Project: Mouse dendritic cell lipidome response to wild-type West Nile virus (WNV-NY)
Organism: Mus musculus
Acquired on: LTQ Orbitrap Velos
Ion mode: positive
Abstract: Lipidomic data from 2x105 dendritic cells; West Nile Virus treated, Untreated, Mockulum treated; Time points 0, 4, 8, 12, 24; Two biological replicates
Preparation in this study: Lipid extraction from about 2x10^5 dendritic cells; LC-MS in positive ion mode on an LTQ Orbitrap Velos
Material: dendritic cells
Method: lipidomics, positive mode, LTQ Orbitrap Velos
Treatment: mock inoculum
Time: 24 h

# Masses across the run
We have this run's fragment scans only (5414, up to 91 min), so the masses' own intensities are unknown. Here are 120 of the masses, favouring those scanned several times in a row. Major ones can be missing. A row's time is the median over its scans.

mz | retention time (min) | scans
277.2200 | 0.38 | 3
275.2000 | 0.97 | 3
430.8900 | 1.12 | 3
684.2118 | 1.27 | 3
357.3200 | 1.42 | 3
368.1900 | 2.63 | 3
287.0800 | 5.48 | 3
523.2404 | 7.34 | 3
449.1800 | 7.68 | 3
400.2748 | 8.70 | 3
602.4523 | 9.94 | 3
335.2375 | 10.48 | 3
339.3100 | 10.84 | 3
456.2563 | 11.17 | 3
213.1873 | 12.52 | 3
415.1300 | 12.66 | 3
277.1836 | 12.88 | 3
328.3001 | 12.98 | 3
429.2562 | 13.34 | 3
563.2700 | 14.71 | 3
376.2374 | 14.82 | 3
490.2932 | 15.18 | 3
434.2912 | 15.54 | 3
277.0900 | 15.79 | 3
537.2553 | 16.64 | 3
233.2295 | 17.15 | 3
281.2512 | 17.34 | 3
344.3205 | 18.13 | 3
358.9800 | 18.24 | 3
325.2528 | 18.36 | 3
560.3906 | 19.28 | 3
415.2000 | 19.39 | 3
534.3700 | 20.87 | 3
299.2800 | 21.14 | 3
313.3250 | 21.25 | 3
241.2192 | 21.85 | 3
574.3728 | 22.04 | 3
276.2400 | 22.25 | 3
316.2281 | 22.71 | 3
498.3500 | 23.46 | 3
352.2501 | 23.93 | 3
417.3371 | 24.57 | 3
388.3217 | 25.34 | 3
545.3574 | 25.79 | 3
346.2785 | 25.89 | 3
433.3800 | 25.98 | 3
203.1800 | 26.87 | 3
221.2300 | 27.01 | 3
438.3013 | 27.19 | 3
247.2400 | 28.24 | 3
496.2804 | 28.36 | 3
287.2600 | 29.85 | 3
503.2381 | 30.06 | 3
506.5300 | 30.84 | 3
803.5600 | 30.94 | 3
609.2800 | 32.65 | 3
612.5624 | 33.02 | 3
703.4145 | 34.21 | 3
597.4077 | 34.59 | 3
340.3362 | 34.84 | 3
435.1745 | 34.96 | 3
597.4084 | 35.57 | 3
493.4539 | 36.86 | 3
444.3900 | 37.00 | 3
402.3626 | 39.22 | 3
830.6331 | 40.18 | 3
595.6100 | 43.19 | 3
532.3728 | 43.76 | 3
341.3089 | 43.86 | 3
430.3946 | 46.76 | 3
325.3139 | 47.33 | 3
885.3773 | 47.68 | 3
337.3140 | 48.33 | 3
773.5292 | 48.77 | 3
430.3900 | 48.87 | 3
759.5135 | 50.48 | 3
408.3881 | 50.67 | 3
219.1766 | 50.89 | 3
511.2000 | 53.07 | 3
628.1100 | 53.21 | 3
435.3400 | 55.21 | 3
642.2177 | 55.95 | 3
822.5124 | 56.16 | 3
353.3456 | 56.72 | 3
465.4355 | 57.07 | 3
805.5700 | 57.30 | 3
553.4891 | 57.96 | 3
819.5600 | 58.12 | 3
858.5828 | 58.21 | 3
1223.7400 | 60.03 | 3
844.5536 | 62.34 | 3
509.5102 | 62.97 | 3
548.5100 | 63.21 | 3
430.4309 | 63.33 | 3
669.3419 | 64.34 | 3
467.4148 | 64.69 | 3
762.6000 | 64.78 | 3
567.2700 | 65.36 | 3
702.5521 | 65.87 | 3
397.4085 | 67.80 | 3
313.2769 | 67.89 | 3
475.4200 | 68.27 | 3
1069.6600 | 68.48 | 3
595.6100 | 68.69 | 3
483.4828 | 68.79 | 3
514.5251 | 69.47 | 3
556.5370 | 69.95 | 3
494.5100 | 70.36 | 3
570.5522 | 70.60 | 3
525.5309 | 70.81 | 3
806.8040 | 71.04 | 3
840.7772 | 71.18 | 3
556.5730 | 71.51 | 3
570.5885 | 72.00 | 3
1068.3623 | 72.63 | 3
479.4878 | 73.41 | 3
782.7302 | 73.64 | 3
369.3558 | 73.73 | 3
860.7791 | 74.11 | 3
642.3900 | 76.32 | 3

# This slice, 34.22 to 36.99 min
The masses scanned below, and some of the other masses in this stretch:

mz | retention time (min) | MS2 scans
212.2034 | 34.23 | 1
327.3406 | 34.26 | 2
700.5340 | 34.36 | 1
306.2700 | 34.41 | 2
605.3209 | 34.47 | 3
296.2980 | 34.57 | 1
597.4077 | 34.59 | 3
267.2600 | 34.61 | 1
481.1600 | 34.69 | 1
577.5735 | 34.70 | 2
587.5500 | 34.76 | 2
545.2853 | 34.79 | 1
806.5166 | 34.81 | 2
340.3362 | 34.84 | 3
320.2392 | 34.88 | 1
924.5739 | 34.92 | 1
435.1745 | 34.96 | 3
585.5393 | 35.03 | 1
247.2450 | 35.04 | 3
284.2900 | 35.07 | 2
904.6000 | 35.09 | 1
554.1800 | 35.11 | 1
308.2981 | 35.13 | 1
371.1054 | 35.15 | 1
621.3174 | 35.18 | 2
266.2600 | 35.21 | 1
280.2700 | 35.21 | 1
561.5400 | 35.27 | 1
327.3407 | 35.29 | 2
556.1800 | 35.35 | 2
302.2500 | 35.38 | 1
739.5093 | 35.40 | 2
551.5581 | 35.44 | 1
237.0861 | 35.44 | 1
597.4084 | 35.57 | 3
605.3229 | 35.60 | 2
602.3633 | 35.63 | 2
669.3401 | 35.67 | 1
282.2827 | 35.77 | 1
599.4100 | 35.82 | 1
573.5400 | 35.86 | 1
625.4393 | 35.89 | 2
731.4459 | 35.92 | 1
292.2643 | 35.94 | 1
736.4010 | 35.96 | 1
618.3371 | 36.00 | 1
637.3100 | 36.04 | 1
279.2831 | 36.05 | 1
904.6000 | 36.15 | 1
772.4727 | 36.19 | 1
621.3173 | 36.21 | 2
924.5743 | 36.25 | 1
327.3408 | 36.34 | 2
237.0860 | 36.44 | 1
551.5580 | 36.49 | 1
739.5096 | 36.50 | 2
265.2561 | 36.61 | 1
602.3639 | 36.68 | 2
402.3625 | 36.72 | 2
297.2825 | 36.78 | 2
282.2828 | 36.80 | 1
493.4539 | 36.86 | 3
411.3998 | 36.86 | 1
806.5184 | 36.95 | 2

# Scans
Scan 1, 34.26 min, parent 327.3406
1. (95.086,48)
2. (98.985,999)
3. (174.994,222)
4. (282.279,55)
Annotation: Ion formula probably C20H43N2O+. This scan alone may not settle the call.

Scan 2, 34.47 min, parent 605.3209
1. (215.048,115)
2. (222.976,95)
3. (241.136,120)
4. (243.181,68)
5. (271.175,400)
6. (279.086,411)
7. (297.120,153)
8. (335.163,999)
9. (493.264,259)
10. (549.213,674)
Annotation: Composition C33H51O6P2+; not identified further. This scan alone may not settle the call.

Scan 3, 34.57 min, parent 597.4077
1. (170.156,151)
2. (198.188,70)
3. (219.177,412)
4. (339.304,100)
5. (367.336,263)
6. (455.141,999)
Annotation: Ion formula probably C34H53N4O5+. Another ion of the same compound would help confirm this. Much of the strong signal is not assigned to this ion.

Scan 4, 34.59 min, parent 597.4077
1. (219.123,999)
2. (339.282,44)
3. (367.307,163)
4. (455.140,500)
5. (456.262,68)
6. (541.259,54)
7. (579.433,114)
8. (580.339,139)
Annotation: Ion formula probably C34H53N4O5+. Another ion of the same compound would help confirm this.
Peak formulas, by exact mass:
339.282 C23H35N2+

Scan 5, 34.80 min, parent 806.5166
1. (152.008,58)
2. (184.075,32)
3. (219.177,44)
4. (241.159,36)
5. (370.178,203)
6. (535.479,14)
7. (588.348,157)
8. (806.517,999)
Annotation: Tentatively CC(C)Cc1cc(Cn2c(=O)n(Cc3cc(CC(C)C)c(O)c(C(C)(C)C)c3)c(=O)n(Cc3cc(CC(C)C)c(O)c(C(C)(C)C)c3)c2=O)cc(C(C)(C)C)c1O or a related isomer (C48H69N3O6, [M+Na]+). Class: Benzene and substituted derivatives.
Peak formulas, by exact mass:
152.008 C3H3N3NaO3+
184.075 C10H11NNaO+
219.177 C15H23O+
241.159 C15H22NaO+
370.178 C18H25N3NaO4+
806.517 precursor

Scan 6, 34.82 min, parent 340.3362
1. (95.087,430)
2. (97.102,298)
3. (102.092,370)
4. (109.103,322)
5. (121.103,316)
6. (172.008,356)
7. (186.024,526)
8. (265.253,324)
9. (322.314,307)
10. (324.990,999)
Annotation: Small ions: 121.103 C9H13+, 109.103 C8H13+, 97.102 C7H13+, 95.087 C7H11+.

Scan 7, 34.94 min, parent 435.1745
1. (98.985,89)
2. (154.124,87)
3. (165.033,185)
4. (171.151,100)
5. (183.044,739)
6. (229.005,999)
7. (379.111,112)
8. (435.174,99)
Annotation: Ion C19H33O7P2+, likely [M+H]+ of C19H32O7P2; structure open.
Peak formulas, by exact mass:
98.985 H4O4P+
165.033 C5H10O4P+
229.005 C5H11O6P2+
379.111 C15H25O7P2+ loss of C4H8
435.174 precursor
Ranked candidates for C19H32O7P2 [M+H]+:
CC(C)(C)c1ccc(OP2OCC(CO)(COP(O)O)CO2)c(C(C)(C)C)c1 (in silico) 0.18
not listed 0.82

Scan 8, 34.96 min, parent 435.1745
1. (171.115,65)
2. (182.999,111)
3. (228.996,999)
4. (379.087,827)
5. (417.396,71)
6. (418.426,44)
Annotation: Ion formula probably C19H33O7P2+. This scan alone may not settle the call.

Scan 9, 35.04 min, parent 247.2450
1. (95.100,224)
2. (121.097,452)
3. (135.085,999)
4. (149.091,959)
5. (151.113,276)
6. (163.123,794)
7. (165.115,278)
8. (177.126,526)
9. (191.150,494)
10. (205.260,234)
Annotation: Composition C18H31+; not identified further. This scan alone may not settle the call. Much of the strong signal is not assigned to this ion.

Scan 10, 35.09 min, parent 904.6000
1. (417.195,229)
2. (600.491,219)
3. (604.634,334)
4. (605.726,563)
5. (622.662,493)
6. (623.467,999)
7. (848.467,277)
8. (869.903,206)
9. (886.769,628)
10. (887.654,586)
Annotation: Ion formula probably C47H87NO13P+.

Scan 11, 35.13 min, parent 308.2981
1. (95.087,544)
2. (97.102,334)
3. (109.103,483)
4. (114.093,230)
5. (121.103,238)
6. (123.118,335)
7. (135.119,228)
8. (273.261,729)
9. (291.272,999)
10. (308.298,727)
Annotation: Likely the lipid FA 20:2 amide (C20H37NO, [M+H]+).
Peak formulas, by exact mass:
95.087 C7H11+
97.102 C7H13+
109.103 C8H13+
114.093 C6H12NO+
121.103 C9H13+
123.118 C9H15+
135.119 C10H15+
273.261 C20H33+ loss of H2O + NH3
291.272 C20H35O+ loss of NH3
308.298 precursor

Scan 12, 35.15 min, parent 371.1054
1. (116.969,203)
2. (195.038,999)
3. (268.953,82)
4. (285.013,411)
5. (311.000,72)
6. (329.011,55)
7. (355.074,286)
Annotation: Reads as siloxane background ion.

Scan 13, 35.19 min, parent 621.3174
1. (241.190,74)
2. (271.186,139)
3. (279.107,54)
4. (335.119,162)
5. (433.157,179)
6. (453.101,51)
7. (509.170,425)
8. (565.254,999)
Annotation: Ion C33H51O7P2+, likely [M+H]+ of C33H50O7P2; structure open. Class: Benzene and substituted derivatives. This scan alone may not settle the call.
Peak formulas, by exact mass:
565.254 C29H43O7P2+ loss of C4H8
Ranked candidates for C33H50O7P2 [M+H]+:
CC(C)(C)c1ccc(OP2OCC3(CO2)COP(=O)(Oc2ccc(C(C)(C)C)cc2C(C)(C)C)OC3)c(C(C)(C)C)c1 0.29
CC(C)(C)c1ccc(OP2(=O)OCC3(CO2)COP(=O)(c2ccc(C(C)(C)C)cc2C(C)(C)C)OC3)c(C(C)(C)C)c1 (in silico) 0.03
not listed 0.68

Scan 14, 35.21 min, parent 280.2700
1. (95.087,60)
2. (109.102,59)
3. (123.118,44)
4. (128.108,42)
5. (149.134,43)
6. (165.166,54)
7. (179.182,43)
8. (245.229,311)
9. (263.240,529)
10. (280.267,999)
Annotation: Unknown.

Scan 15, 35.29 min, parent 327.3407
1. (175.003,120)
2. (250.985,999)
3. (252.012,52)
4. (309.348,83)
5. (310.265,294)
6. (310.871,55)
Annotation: Ion formula probably C20H43N2O+. This scan alone may not settle the call. Much of the strong signal is not assigned to this ion.

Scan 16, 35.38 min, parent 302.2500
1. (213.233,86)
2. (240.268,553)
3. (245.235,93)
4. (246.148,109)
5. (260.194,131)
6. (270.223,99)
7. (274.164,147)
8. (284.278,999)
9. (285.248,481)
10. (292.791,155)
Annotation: Ion formula probably C20H32NO+. Much of the strong signal is not assigned to this ion.

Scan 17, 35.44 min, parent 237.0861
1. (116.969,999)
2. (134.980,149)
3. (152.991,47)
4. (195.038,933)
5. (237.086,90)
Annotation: Reads as calcium adduct ion (CaC8H21O3S+).

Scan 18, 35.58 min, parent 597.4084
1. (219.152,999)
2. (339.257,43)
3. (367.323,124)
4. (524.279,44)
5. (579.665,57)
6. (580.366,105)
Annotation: Tentatively Cn1c(=O)n(Cc2cc(C(C)(C)C)c(O)c(C(C)(C)C)c2)c(=O)n(Cc2cc(C(C)(C)C)c(O)c(C(C)(C)C)c2)c1=O (C34H49N3O5, [M+NH4]+). Another ion of the same compound would help confirm this.
Peak formulas, by exact mass:
219.152 C13H19N2O+
339.257 C20H35O4+

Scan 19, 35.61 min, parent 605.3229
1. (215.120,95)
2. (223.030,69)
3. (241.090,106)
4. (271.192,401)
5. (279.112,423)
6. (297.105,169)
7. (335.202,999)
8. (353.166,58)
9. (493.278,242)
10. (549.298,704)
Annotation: Composition C33H51O6P2+; not identified further. This scan alone may not settle the call.

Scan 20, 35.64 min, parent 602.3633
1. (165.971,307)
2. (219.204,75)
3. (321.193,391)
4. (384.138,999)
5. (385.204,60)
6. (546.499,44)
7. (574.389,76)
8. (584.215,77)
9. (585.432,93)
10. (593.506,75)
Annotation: Comes out with scan 18, and together they fit one molecule, C34H49N3O5, as [M+NH4]+ there and [M+Na]+ here. [M+Na]+ of C34H49N3O5, probably Cn1c(=O)n(Cc2cc(C(C)(C)C)c(O)c(C(C)(C)C)c2)c(=O)n(Cc2cc(C(C)(C)C)c(O)c(C(C)(C)C)c2)c1=O. Class: Benzene and substituted derivatives. This scan alone may not settle the call.
Ranked candidates for C34H49N3O5 [M+Na]+:
Cn1c(=O)n(Cc2cc(C(C)(C)C)c(O)c(C(C)(C)C)c2)c(=O)n(Cc2cc(C(C)(C)C)c(O)c(C(C)(C)C)c2)c1=O 0.73
not listed 0.27

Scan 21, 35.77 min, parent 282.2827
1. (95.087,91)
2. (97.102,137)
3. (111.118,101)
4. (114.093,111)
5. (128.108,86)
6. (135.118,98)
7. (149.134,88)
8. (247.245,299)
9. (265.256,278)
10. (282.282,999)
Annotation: A weak lead: FA 18:1 amide, C18H35NO, [M+H]+.
Peak formulas, by exact mass:
95.087 C7H11+
97.102 C7H13+
111.118 C8H15+
114.093 C6H12NO+
128.108 C7H14NO+
135.118 C10H15+
149.134 C11H17+
247.245 C18H31+ loss of H2O + NH3
265.256 C18H33O+ loss of NH3
282.282 precursor

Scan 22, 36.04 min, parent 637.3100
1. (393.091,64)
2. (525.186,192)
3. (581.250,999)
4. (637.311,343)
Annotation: Candidate ion formulas, none certain: C29H49O15+ 0.23. Mass differences fit C4H8 to 581.250.

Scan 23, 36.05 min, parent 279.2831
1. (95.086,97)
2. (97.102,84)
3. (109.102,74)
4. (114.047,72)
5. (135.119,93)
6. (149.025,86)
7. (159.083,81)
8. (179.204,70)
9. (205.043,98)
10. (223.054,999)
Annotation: Small ions: 135.119 C10H15+.

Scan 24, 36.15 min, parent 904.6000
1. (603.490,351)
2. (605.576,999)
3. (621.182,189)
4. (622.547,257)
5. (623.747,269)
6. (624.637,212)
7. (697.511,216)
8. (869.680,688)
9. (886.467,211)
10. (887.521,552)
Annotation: Ion formula probably C47H87NO13P+.
Peak formulas, by exact mass:
603.490 C34H67O8+
605.576 C43H73O+
622.547 C38H72NO5+
624.637 C40H82NO3+
697.511 C36H74O10P+

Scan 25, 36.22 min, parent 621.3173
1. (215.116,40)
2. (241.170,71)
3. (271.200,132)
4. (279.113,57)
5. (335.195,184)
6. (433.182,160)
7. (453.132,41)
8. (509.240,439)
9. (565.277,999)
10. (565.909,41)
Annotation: Composition C33H51O7P2+; not identified further. This scan alone may not settle the call. Much of the strong signal is not assigned to this ion.

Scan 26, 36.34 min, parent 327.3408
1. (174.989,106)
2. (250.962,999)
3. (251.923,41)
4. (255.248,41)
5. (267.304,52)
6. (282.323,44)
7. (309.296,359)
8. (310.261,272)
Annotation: Ion formula probably C20H43N2O+. This scan alone may not settle the call. Much of the strong signal is not assigned to this ion.

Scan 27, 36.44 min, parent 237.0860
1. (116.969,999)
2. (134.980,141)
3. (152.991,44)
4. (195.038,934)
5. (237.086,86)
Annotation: Reads as calcium adduct ion (CaC8H21O3S+).

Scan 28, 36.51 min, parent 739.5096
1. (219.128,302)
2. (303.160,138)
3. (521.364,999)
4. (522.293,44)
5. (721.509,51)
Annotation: Candidate ion formulas, none certain: C40H72N2O8P+ 0.14.

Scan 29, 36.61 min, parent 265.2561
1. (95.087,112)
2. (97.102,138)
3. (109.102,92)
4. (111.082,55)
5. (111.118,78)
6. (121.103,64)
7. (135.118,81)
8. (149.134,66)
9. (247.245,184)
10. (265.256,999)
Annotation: Composition C18H33O+; not identified further. Class: Fatty Acyls.
Peak formulas, by exact mass:
95.087 C7H11+
97.102 C7H13+
109.102 C8H13+
111.082 C7H11O+
111.118 C8H15+
121.103 C9H13+
135.118 C10H15+
149.134 C11H17+
247.245 C18H31+ loss of H2O
265.256 precursor

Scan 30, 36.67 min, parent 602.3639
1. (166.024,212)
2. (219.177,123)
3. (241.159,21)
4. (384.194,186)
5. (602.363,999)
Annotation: Tentatively Cn1c(=O)n(Cc2cc(C(C)(C)C)c(O)c(C(C)(C)C)c2)c(=O)n(Cc2cc(C(C)(C)C)c(O)c(C(C)(C)C)c2)c1=O or a related isomer (C34H49N3O5, [M+Na]+). Class: Benzene and substituted derivatives.
Peak formulas, by exact mass:
166.024 C4H5N3NaO3+
219.177 C15H23O+
241.159 C15H22NaO+
384.194 C19H27N3NaO4+
602.363 precursor
Ranked candidates for C34H49N3O5 [M+Na]+:
Cn1c(=O)n(Cc2cc(C(C)(C)C)c(O)c(C(C)(C)C)c2)c(=O)n(Cc2cc(C(C)(C)C)c(O)c(C(C)(C)C)c2)c1=O 0.46
not listed 0.54

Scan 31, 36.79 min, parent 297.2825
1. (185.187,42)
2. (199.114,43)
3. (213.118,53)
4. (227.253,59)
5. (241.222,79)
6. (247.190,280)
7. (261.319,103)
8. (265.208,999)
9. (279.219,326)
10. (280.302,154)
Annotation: Composition C19H37O2+; not identified further. This scan alone may not settle the call. Much of the strong signal is not assigned to this ion.

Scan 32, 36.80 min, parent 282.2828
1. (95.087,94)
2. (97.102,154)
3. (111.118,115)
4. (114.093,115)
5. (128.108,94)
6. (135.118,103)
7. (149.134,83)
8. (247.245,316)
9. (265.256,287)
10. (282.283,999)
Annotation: A weak lead: FA 18:1 amide, C18H35NO, [M+H]+.
Peak formulas, by exact mass:
95.087 C7H11+
97.102 C7H13+
111.118 C8H15+
114.093 C6H12NO+
128.108 C7H14NO+
135.118 C10H15+
149.134 C11H17+
247.245 C18H31+ loss of H2O + NH3
265.256 C18H33O+ loss of NH3
282.283 precursor

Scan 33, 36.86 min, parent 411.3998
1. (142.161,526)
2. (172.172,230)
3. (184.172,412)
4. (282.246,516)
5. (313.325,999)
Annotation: Ion C25H51N2O2+, likely [M+H]+ of C25H50N2O2; structure open. Class: Fatty Acyls.
Peak formulas, by exact mass:
142.161 C9H20N+
172.172 C10H22NO+
184.172 C11H22NO+
282.246 C17H32NO2+
313.325 C19H41N2O+ loss of C6H10O

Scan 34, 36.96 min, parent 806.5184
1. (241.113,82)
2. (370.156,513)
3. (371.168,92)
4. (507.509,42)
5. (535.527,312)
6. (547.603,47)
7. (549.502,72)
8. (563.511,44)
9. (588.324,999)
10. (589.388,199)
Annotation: Ion C48H69N3NaO6+, likely [M+Na]+ of C48H69N3O6; structure open. Class: Benzene and substituted derivatives. This scan alone may not settle the call.
Peak formulas, by exact mass:
370.156 C21H21N3NaO2+
371.168 C25H23O3+

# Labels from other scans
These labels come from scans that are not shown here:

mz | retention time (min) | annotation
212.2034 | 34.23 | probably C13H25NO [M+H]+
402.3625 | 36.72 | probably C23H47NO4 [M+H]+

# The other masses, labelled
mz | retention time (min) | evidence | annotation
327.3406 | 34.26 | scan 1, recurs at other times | tentatively C20H43N2O+ (perhaps background, or a peak's tail)
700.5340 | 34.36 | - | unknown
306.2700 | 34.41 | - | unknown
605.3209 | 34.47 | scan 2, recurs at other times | probably C33H51O6P2+ (perhaps background, or a peak's tail)
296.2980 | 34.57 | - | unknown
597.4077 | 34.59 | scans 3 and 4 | tentatively C34H53N4O5+ (the spectrum may be mixed)
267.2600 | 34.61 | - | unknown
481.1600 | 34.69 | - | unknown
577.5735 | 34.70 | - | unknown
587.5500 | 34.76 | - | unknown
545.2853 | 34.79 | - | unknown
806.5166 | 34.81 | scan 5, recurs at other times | tentatively CC(C)Cc1cc(Cn2c(=O)n(Cc3cc(CC(C)C)c(O)c(C(C)(C)C)c3)c(=O)n(Cc3cc(CC(C)C)c(O)c(C(C)(C)C)c3)c2=O)cc(C(C)(C)C)c1O or an isomer, C48H69N3O6 [M+Na]+, usually a lab contaminant (perhaps background, or a peak's tail)
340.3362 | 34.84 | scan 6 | unknown
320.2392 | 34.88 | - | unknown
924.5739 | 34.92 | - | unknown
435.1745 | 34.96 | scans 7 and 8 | probably C19H32O7P2 [M+H]+
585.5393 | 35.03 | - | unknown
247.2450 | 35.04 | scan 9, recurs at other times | probably C18H31+ (the spectrum may be mixed) (perhaps background, or a peak's tail)
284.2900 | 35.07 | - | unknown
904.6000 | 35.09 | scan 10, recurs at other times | tentatively C47H87NO13P+ (perhaps background, or a peak's tail)
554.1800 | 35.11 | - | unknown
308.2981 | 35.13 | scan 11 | likely FA 20:2 amide, C20H37NO [M+H]+
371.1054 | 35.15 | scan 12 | probably a siloxane background ion
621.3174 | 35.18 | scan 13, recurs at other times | probably C33H50O7P2 [M+H]+ (perhaps background, or a peak's tail)
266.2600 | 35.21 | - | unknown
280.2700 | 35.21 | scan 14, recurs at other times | unknown (perhaps background, or a peak's tail)
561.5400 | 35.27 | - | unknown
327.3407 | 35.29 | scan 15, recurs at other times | tentatively C20H43N2O+ (the spectrum may be mixed) (perhaps background, or a peak's tail)
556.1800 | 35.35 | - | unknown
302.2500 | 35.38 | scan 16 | tentatively C20H32NO+ (the spectrum may be mixed)
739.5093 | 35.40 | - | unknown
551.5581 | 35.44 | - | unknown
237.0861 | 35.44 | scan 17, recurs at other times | probably a calcium adduct ion (perhaps background, or a peak's tail)
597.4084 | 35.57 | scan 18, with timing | probably [M+NH4]+ of the molecule that gives 602.3633 (C34H49N3O5), usually a lab contaminant
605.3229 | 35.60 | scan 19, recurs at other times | probably C33H51O6P2+ (perhaps background, or a peak's tail)
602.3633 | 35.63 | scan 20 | likely Cn1c(=O)n(Cc2cc(C(C)(C)C)c(O)c(C(C)(C)C)c2)c(=O)n(Cc2cc(C(C)(C)C)c(O)c(C(C)(C)C)c2)c1=O, C34H49N3O5 [M+Na]+, usually a lab contaminant
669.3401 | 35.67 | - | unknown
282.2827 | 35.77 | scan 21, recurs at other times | tentatively FA 18:1 amide, C18H35NO [M+H]+, usually a lab contaminant (perhaps background, or a peak's tail)
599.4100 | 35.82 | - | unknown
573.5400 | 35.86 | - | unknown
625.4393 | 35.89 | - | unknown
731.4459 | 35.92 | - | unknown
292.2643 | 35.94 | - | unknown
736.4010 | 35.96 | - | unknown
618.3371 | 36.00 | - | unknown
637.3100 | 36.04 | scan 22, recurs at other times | unknown (perhaps background, or a peak's tail)
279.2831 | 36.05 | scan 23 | unknown
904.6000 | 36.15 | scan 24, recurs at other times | tentatively C47H87NO13P+ (perhaps background, or a peak's tail)
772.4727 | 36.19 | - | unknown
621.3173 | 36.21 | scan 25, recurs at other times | probably C33H51O7P2+ (the spectrum may be mixed) (perhaps background, or a peak's tail)
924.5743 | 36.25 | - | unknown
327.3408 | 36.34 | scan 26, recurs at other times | tentatively C20H43N2O+ (the spectrum may be mixed) (perhaps background, or a peak's tail)
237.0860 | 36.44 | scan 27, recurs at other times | probably a calcium adduct ion (perhaps background, or a peak's tail)
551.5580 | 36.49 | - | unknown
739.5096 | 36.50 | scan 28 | unknown
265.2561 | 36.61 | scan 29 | C18H33O+
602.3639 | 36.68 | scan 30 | tentatively Cn1c(=O)n(Cc2cc(C(C)(C)C)c(O)c(C(C)(C)C)c2)c(=O)n(Cc2cc(C(C)(C)C)c(O)c(C(C)(C)C)c2)c1=O or an isomer, C34H49N3O5 [M+Na]+, usually a lab contaminant
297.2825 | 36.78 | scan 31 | probably C19H37O2+ (the spectrum may be mixed)
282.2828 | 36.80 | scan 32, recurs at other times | tentatively FA 18:1 amide, C18H35NO [M+H]+, usually a lab contaminant (perhaps background, or a peak's tail)
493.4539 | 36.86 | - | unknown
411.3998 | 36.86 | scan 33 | probably C25H50N2O2 [M+H]+
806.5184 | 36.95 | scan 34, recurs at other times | probably C48H69N3O6 [M+Na]+ (perhaps background, or a peak's tail)

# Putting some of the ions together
- At 35.63 min, 2 masses probably come from one molecule, likely Cn1c(=O)n(Cc2cc(C(C)(C)C)c(O)c(C(C)(C)C)c2)c(=O)n(Cc2cc(C(C)(C)C)c(O)c(C(C)(C)C)c2)c1=O (C34H49N3O5), usually a lab contaminant: 602.3633 [M+Na]+ and 597.4084 [M+NH4]+.